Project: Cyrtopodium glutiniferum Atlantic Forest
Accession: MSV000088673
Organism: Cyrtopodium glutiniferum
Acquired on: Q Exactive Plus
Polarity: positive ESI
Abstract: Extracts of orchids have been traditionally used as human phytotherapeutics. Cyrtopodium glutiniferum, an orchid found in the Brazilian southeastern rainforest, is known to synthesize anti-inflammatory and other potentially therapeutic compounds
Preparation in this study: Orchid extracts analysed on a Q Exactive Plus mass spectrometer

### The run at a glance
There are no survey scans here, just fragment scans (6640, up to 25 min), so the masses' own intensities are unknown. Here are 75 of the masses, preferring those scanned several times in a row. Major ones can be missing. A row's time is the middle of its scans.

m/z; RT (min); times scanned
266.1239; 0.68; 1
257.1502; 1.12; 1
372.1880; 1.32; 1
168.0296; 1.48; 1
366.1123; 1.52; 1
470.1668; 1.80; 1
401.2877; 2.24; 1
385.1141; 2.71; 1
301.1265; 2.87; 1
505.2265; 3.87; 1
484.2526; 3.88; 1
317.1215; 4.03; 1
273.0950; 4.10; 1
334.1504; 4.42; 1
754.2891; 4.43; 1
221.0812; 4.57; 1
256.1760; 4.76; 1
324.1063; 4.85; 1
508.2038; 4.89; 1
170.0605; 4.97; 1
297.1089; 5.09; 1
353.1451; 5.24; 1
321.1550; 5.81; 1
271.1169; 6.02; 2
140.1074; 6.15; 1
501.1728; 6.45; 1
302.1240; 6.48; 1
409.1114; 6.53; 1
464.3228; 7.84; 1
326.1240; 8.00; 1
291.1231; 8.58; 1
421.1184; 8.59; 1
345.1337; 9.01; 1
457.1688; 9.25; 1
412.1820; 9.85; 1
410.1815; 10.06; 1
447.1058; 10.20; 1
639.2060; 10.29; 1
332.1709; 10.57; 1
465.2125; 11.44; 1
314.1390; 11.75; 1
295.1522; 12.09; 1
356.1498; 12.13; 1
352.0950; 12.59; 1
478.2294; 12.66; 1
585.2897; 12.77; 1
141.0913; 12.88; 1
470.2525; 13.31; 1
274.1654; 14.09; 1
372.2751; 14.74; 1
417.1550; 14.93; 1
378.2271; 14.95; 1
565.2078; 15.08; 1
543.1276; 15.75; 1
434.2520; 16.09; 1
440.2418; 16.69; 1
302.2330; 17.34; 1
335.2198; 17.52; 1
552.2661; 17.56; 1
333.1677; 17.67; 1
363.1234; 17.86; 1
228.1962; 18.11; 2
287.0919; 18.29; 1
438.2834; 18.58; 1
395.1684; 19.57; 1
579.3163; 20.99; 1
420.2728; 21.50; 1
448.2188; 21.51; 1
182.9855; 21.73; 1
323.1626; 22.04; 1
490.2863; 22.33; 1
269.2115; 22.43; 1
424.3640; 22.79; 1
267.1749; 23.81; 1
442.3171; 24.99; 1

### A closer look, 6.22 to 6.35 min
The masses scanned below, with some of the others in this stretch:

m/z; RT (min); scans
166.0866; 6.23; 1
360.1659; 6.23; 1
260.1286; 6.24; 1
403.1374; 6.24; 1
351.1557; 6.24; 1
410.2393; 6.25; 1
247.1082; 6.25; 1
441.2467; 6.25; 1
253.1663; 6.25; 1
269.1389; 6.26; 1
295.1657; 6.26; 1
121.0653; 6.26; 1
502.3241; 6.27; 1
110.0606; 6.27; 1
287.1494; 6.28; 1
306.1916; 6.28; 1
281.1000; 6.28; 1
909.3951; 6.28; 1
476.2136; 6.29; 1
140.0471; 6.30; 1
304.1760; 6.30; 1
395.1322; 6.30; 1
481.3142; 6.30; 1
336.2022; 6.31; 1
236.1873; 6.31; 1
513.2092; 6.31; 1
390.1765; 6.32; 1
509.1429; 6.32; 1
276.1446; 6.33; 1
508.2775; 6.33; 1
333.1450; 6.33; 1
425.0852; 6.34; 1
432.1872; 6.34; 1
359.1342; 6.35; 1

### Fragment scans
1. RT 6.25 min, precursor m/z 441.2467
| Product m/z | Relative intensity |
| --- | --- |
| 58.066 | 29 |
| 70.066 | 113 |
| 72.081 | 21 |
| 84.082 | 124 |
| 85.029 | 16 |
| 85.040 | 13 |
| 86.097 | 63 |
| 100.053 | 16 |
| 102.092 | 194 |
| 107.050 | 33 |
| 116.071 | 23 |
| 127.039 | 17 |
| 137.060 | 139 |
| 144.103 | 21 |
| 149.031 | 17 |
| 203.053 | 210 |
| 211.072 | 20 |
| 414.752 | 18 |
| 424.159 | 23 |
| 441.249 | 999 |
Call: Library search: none. Formula: undetermined. By mass alone: 144.103 C7H14NO2+, 127.039 C6H7O3+, 116.071 C5H10NO2+, 107.050 C7H7O+, 102.092 C5H12NO+, 86.097 C5H12N+, 85.040 C3H5N2O+, 85.029 C4H5O2+, 84.082 C5H10N+, 72.081 C4H10N+, 70.066 C4H8N+. Commonly read as 86.097 (leucine or isoleucine immonium), 84.082 (lysine or pipecolate immonium), 70.066 (proline immonium), though other structures fit.

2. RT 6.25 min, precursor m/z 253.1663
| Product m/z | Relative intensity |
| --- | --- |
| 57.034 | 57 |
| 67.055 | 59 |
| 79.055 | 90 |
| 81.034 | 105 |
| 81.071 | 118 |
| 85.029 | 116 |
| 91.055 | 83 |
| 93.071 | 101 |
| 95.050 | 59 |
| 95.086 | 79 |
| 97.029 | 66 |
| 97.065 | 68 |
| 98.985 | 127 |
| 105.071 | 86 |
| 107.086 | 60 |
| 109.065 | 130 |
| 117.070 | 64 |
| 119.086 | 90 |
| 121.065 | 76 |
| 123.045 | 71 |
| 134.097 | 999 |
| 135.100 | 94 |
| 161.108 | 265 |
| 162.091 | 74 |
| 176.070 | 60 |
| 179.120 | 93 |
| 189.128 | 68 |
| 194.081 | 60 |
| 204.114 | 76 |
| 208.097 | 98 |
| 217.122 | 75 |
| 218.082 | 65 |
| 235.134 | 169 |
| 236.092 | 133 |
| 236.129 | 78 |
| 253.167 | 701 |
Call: Ion formula probably C12H21N4O2+. The call may need more than this one scan.
Chance of each structure for C12H20N4O2 [M+H]+:
- Hexazinone, CN(C)c1nc(=O)n(C2CCCCC2)c(=O)n1C: 29%
- other: 71%
Peaks:
- 253.167: C12H21N4O2+ precursor
- 204.114: C11H14N3O+
- 179.120: C10H15N2O+
- 162.091: C10H12NO+
- 161.108: C10H13N2+
- 134.097: C9H12N+
- 123.045: C7H7O2+
- 121.065: C8H9O+
- 119.086: C9H11+
- 117.070: C9H9+
- 109.065: C7H9O+
- 107.086: C8H11+
- 105.071: C8H9+
- 97.065: C6H9O+
- 97.029: C5H5O2+
- 95.086: C7H11+
- 95.050: C6H7O+
- 93.071: C7H9+
- 91.055: C7H7+
- 85.029: C4H5O2+
- 81.071: C6H9+
- 81.034: C5H5O+
- 79.055: C6H7+
- 67.055: C5H7+
- 57.034: C3H5O+

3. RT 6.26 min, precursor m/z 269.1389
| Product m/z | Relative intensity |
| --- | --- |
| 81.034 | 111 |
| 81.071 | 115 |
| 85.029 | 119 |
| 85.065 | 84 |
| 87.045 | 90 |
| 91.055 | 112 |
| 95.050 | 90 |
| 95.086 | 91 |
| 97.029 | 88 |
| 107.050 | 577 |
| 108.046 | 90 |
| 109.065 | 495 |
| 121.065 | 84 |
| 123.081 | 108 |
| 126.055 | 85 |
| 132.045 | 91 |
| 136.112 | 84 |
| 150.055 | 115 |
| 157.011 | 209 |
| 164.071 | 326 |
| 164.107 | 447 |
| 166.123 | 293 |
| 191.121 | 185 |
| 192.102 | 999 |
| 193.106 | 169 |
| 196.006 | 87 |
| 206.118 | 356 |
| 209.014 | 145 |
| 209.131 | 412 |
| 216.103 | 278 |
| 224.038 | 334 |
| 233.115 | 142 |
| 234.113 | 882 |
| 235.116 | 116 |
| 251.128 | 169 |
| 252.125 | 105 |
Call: The ion is C14H21O5+. A better scan would help confirm this. Much of the strong signal is not assigned to this ion.

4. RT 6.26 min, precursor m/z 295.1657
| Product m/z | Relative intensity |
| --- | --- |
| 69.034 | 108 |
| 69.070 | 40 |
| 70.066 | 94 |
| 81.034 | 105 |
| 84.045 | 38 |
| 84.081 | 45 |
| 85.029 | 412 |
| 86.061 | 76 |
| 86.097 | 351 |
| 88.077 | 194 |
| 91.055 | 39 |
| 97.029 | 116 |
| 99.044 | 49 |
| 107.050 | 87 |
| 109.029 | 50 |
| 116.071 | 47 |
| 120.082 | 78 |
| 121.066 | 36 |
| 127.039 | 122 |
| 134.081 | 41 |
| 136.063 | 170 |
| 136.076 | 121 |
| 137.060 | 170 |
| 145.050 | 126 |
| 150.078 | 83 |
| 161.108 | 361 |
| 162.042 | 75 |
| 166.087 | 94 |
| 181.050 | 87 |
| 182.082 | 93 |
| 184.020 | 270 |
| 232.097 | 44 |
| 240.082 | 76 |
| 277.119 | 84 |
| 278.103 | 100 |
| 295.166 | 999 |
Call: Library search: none. Tentative formulas, best first: C15H23N2O4+ 0.45. By mass alone: 161.108 C10H13N2+, 136.063 C5H6N5+, 127.039 C6H7O3+, 121.066 C8H9O+, 120.082 C8H10N+, 116.071 C5H10NO2+, 109.029 C6H5O2+, 107.050 C7H7O+, 99.044 C5H7O2+, 97.029 C5H5O2+, 91.055 C7H7+, 88.077 C4H10NO+, 86.097 C5H12N+, 86.061 C4H8NO+, 85.029 C4H5O2+, 84.081 C5H10N+, 84.045 C4H6NO+, 81.034 C5H5O+, 70.066 C4H8N+, 69.070 C5H9+, 69.034 C4H5O+. Commonly read as 136.063 (protonated adenine), 120.082 (phenylalanine immonium), 86.097 (leucine or isoleucine immonium), though other structures fit.

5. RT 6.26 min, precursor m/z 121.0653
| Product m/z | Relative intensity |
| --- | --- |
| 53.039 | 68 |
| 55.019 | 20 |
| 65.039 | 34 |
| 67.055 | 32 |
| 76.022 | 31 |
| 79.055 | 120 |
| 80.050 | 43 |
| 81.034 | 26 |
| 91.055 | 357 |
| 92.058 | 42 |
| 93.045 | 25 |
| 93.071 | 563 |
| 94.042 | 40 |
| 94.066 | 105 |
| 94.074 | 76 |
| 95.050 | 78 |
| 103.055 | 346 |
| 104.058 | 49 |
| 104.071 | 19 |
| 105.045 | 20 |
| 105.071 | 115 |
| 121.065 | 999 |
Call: The ion is C8H9O+. Likely class: Benzene and substituted derivatives. Possibly formed in the source.
Peaks:
- 121.065: C8H9O+ precursor
- 103.055: C8H7+
- 95.050: C6H7O+
- 93.071: C7H9+
- 91.055: C7H7+
- 81.034: C5H5O+
- 79.055: C6H7+
- 67.055: C5H7+
- 65.039: C5H5+
- 53.039: C4H5+

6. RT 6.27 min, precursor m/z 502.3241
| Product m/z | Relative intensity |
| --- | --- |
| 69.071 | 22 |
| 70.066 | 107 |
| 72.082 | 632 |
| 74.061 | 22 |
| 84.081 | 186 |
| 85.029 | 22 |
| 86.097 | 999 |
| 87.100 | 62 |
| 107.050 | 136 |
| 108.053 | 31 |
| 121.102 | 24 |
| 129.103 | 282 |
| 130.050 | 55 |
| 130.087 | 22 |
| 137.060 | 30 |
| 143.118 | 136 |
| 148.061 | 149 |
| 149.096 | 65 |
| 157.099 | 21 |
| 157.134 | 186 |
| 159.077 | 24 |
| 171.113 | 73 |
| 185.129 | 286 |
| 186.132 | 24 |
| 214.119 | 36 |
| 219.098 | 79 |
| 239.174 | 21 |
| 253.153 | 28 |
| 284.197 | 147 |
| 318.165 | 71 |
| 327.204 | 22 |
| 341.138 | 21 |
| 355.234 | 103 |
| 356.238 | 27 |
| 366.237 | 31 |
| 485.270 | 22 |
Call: Likely formula C23H43N5O7 ([M+H]+, ion C23H44N5O7+). Likely class: Polypeptides. A better scan would help confirm this.
Peaks:
- 219.098: C8H15N2O5+
- 185.129: C9H17N2O2+
- 171.113: C8H15N2O2+
- 157.134: C8H17N2O+
- 149.096: C10H13O+
- 148.061: C5H10NO4+
- 143.118: C7H15N2O+
- 130.050: C5H8NO3+
- 129.103: C6H13N2O+
- 107.050: C7H7O+
- 86.097: C5H12N+
- 84.081: C5H10N+
- 72.082: C4H10N+
- 70.066: C4H8N+

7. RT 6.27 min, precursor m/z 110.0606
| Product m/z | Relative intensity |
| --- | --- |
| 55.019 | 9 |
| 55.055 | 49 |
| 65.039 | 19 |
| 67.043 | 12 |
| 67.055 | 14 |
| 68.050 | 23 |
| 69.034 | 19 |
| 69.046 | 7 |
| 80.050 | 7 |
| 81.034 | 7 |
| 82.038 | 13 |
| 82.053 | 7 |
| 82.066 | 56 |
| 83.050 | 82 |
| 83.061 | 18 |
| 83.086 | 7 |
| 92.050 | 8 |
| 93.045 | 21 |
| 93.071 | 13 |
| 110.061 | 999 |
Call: The ion is C6H8NO+.
Peaks:
- 110.061: C6H8NO+ precursor
- 92.050: C6H6N+
- 83.050: C5H7O+
- 82.066: C5H8N+
- 81.034: C5H5O+
- 80.050: C5H6N+
- 69.034: C4H5O+
- 68.050: C4H6N+
- 67.055: C5H7+
- 65.039: C5H5+
- 55.055: C4H7+
- 55.019: C3H3O+

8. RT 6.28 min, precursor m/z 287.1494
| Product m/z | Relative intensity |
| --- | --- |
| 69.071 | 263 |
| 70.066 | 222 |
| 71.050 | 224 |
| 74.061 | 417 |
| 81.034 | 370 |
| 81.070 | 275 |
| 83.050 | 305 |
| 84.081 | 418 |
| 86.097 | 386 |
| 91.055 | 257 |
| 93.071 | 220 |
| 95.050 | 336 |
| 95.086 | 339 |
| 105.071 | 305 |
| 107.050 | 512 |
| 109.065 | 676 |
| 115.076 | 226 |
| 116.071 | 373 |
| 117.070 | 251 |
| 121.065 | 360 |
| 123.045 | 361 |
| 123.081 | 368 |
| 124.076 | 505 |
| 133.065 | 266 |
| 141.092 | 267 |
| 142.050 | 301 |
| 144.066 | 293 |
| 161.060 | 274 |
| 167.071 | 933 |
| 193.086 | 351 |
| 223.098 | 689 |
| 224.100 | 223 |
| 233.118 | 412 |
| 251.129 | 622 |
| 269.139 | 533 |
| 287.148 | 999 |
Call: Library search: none. Formula: undetermined. Mass differences fit H2O to 269.139, 2 H2O to 251.129, 3 H2O to 233.118, C6H10O4 to 141.092. By mass alone: 141.092 C8H13O2+, 124.076 C7H10NO+, 123.081 C8H11O+, 123.045 C7H7O2+, 121.065 C8H9O+, 116.071 C5H10NO2+, 115.076 C6H11O2+, 109.065 C7H9O+, 107.050 C7H7O+, 105.071 C8H9+, 95.086 C7H11+, 95.050 C6H7O+, 93.071 C7H9+, 91.055 C7H7+, 86.097 C5H12N+, 84.081 C5H10N+, 83.050 C5H7O+, 81.070 C6H9+, 81.034 C5H5O+, 74.061 C3H8NO+, 71.050 C4H7O+, 70.066 C4H8N+, 69.071 C5H9+. Commonly read as 91.055 (benzyl or tropylium), 86.097 (leucine or isoleucine immonium), 84.081 (lysine or pipecolate immonium), though other structures fit.

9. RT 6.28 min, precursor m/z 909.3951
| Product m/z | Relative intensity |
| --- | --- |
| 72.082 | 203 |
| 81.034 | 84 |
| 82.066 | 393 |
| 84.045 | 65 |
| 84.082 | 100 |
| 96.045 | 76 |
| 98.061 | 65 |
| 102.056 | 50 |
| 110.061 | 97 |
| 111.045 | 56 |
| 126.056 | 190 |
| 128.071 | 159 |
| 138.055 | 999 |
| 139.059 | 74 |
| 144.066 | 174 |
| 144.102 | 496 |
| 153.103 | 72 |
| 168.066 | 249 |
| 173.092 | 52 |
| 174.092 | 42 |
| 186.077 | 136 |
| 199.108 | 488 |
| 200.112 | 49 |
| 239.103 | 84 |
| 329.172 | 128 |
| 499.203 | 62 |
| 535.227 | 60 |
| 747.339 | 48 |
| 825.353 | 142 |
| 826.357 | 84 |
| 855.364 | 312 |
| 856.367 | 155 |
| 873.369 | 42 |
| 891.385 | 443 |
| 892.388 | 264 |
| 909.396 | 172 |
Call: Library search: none. Formula: undetermined. By mass alone: 168.066 C8H10NO3+, 153.103 C8H13N2O+, 144.102 C7H14NO2+, 144.066 C6H10NO3+, 138.055 C7H8NO2+, 128.071 C6H10NO2+, 126.056 C6H8NO2+, 111.045 C6H7O2+, 110.061 C6H8NO+, 98.061 C5H8NO+, 96.045 C5H6NO+, 84.082 C5H10N+, 84.045 C4H6NO+, 82.066 C5H8N+, 81.034 C5H5O+, 72.082 C4H10N+.

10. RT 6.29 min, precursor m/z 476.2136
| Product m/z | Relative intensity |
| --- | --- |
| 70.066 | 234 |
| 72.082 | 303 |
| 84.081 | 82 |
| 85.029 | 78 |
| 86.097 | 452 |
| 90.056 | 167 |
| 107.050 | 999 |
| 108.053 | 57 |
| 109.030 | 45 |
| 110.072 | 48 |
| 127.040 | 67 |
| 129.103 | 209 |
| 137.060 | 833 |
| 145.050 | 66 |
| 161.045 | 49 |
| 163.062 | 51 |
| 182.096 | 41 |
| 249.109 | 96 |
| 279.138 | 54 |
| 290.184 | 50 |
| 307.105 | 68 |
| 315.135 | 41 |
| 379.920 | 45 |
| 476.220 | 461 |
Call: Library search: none. Formula: undetermined. By mass alone: 145.050 C6H9O4+, 129.103 C6H13N2O+, 127.040 C6H7O3+, 107.050 C7H7O+, 90.056 C3H8NO2+, 86.097 C5H12N+, 85.029 C4H5O2+, 84.081 C5H10N+, 70.066 C4H8N+. Commonly read as 86.097 (leucine or isoleucine immonium), 70.066 (proline immonium), though other structures fit.

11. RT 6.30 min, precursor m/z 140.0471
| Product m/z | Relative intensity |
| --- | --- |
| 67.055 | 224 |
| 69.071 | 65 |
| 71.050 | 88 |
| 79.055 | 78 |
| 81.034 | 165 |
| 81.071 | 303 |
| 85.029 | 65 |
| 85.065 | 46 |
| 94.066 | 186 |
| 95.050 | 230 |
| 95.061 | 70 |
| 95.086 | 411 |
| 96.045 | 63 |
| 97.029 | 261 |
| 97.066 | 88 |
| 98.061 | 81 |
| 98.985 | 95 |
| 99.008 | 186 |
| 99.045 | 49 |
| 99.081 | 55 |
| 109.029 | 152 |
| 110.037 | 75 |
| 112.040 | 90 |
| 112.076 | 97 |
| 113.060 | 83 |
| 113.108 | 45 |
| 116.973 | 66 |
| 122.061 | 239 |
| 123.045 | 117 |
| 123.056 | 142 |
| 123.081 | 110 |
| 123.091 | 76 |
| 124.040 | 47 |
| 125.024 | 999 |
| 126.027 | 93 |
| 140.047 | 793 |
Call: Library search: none. Formula: undetermined. By mass alone: 125.024 C6H5O3+, 123.045 C7H7O2+, 112.040 C5H6NO2+, 109.029 C6H5O2+, 99.008 C4H3O3+, 97.029 C5H5O2+, 96.045 C5H6NO+, 95.050 C6H7O+, 85.029 C4H5O2+, 81.034 C5H5O+, 79.055 C6H7+, 71.050 C4H7O+, 69.071 C5H9+.

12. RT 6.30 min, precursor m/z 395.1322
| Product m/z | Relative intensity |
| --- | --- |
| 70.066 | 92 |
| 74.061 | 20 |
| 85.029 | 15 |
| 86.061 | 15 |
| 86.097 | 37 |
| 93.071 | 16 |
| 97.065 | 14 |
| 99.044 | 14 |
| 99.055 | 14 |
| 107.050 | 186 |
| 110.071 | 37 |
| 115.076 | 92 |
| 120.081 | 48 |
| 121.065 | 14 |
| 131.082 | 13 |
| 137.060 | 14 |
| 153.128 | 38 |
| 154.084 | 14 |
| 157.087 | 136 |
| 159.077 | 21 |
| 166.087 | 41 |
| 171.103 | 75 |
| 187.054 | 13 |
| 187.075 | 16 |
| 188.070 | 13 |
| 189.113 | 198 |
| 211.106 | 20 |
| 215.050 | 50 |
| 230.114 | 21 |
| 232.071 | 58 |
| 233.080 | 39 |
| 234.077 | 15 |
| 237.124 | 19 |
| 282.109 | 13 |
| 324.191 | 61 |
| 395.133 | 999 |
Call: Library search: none. Formula: undetermined. Mass differences fit C6H10O5 to 233.080. By mass alone: 171.103 C9H15O3+, 157.087 C8H13O3+, 153.128 C10H17O+, 137.060 C8H9O2+, 131.082 C5H11N2O2+, 121.065 C8H9O+, 120.081 C8H10N+, 115.076 C6H11O2+, 110.071 C5H8N3+, 107.050 C7H7O+, 99.055 C4H7N2O+, 99.044 C5H7O2+, 97.065 C6H9O+, 93.071 C7H9+, 86.097 C5H12N+, 86.061 C4H8NO+, 85.029 C4H5O2+, 74.061 C3H8NO+, 70.066 C4H8N+. Commonly read as 120.081 (phenylalanine immonium), 110.071 (histidine immonium), 86.097 (leucine or isoleucine immonium), though other structures fit.

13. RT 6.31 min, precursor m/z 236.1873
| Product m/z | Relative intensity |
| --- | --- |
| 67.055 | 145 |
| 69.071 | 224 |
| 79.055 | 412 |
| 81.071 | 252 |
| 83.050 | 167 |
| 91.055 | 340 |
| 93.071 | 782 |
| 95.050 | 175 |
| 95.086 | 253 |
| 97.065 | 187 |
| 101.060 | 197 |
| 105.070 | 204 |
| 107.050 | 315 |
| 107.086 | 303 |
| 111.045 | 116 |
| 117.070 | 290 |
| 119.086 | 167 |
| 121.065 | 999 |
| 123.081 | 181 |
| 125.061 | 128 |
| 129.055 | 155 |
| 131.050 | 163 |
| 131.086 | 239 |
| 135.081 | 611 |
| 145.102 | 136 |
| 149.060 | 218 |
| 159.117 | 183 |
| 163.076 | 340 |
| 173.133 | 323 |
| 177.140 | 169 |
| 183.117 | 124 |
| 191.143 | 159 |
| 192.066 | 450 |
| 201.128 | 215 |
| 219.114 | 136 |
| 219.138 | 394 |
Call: The ion is C12H22N5+. A better scan would help confirm this. Much of the strong signal is not assigned to this ion.

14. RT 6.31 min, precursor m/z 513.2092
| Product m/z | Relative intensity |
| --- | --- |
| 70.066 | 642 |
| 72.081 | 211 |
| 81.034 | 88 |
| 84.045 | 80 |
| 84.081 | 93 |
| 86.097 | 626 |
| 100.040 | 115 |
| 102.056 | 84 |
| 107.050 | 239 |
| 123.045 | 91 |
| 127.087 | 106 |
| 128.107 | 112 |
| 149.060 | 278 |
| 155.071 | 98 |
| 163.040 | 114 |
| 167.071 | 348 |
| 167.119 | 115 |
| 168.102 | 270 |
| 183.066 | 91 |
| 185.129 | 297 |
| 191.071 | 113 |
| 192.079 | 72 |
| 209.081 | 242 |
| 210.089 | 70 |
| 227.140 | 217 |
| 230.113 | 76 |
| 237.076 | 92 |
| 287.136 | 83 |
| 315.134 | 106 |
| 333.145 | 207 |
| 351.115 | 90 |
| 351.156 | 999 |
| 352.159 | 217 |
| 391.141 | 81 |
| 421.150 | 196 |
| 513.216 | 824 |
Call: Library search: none. Formula: undetermined. By mass alone: 167.119 C9H15N2O+, 155.071 C8H11O3+, 128.107 C7H14NO+, 127.087 C6H11N2O+, 123.045 C7H7O2+, 107.050 C7H7O+, 102.056 C4H8NO2+, 100.040 C4H6NO2+, 86.097 C5H12N+, 84.081 C5H10N+, 81.034 C5H5O+, 72.081 C4H10N+, 70.066 C4H8N+. Commonly read as 86.097 (leucine or isoleucine immonium), 70.066 (proline immonium), though other structures fit.

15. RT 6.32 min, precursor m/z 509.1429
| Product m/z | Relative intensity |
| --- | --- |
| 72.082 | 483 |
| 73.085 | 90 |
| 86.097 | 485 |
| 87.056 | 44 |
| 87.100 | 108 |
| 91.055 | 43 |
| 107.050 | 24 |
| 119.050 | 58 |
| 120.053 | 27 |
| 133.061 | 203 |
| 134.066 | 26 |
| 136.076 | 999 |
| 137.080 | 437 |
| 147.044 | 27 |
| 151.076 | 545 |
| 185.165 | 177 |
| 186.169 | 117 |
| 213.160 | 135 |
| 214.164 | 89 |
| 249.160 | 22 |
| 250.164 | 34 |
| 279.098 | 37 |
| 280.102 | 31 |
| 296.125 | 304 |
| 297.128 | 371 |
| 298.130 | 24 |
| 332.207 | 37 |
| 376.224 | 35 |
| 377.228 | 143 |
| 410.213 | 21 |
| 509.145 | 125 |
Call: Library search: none. Formula: undetermined. By mass alone: 136.076 C8H10NO+, 86.097 C5H12N+, 72.082 C4H10N+. Commonly read as 136.076 (tyrosine immonium), 86.097 (leucine or isoleucine immonium), though other structures fit.

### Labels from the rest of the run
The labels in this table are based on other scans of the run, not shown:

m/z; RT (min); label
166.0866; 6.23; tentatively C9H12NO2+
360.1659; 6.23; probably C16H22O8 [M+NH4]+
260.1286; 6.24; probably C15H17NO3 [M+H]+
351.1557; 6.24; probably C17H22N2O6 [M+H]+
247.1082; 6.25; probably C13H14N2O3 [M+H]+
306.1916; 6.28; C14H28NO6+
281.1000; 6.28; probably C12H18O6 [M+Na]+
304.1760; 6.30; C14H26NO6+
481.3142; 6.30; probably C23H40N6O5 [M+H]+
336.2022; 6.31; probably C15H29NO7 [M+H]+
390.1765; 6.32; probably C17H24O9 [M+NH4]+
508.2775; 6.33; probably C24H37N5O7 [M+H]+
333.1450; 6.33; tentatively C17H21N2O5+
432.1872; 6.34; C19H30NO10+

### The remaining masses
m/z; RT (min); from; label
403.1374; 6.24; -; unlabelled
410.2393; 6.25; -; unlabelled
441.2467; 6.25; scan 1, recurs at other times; unlabelled (perhaps background, or a peak's tail)
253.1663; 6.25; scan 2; tentatively C12H21N4O2+
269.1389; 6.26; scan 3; probably C14H21O5+ (the spectrum may be mixed)
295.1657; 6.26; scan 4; unlabelled
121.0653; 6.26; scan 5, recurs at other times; C8H9O+ (perhaps background, or a peak's tail)
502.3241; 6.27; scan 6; probably C23H43N5O7 [M+H]+
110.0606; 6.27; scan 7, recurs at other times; C6H8NO+ (perhaps background, or a peak's tail)
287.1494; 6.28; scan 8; unlabelled
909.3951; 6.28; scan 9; unlabelled
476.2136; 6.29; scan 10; unlabelled
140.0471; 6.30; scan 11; unlabelled
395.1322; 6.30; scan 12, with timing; probably [M+Na]+ of the molecule that gives 390.1765 (C17H24O9)
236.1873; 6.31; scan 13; probably C12H22N5+ (the spectrum may be mixed)
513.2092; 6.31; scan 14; unlabelled
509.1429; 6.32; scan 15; unlabelled
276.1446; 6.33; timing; probably [M+NH4]+ of the molecule that gives 281.1000 (C12H18O6)
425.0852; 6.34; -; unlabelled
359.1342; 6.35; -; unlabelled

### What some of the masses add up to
- At 6.28 min, 2 masses probably come from one molecule, C12H18O6: 281.1000 [M+Na]+ and 276.1446 [M+NH4]+.
- At 6.32 min, 2 masses probably come from one molecule, C17H24O9: 390.1765 [M+NH4]+ and 395.1322 [M+Na]+.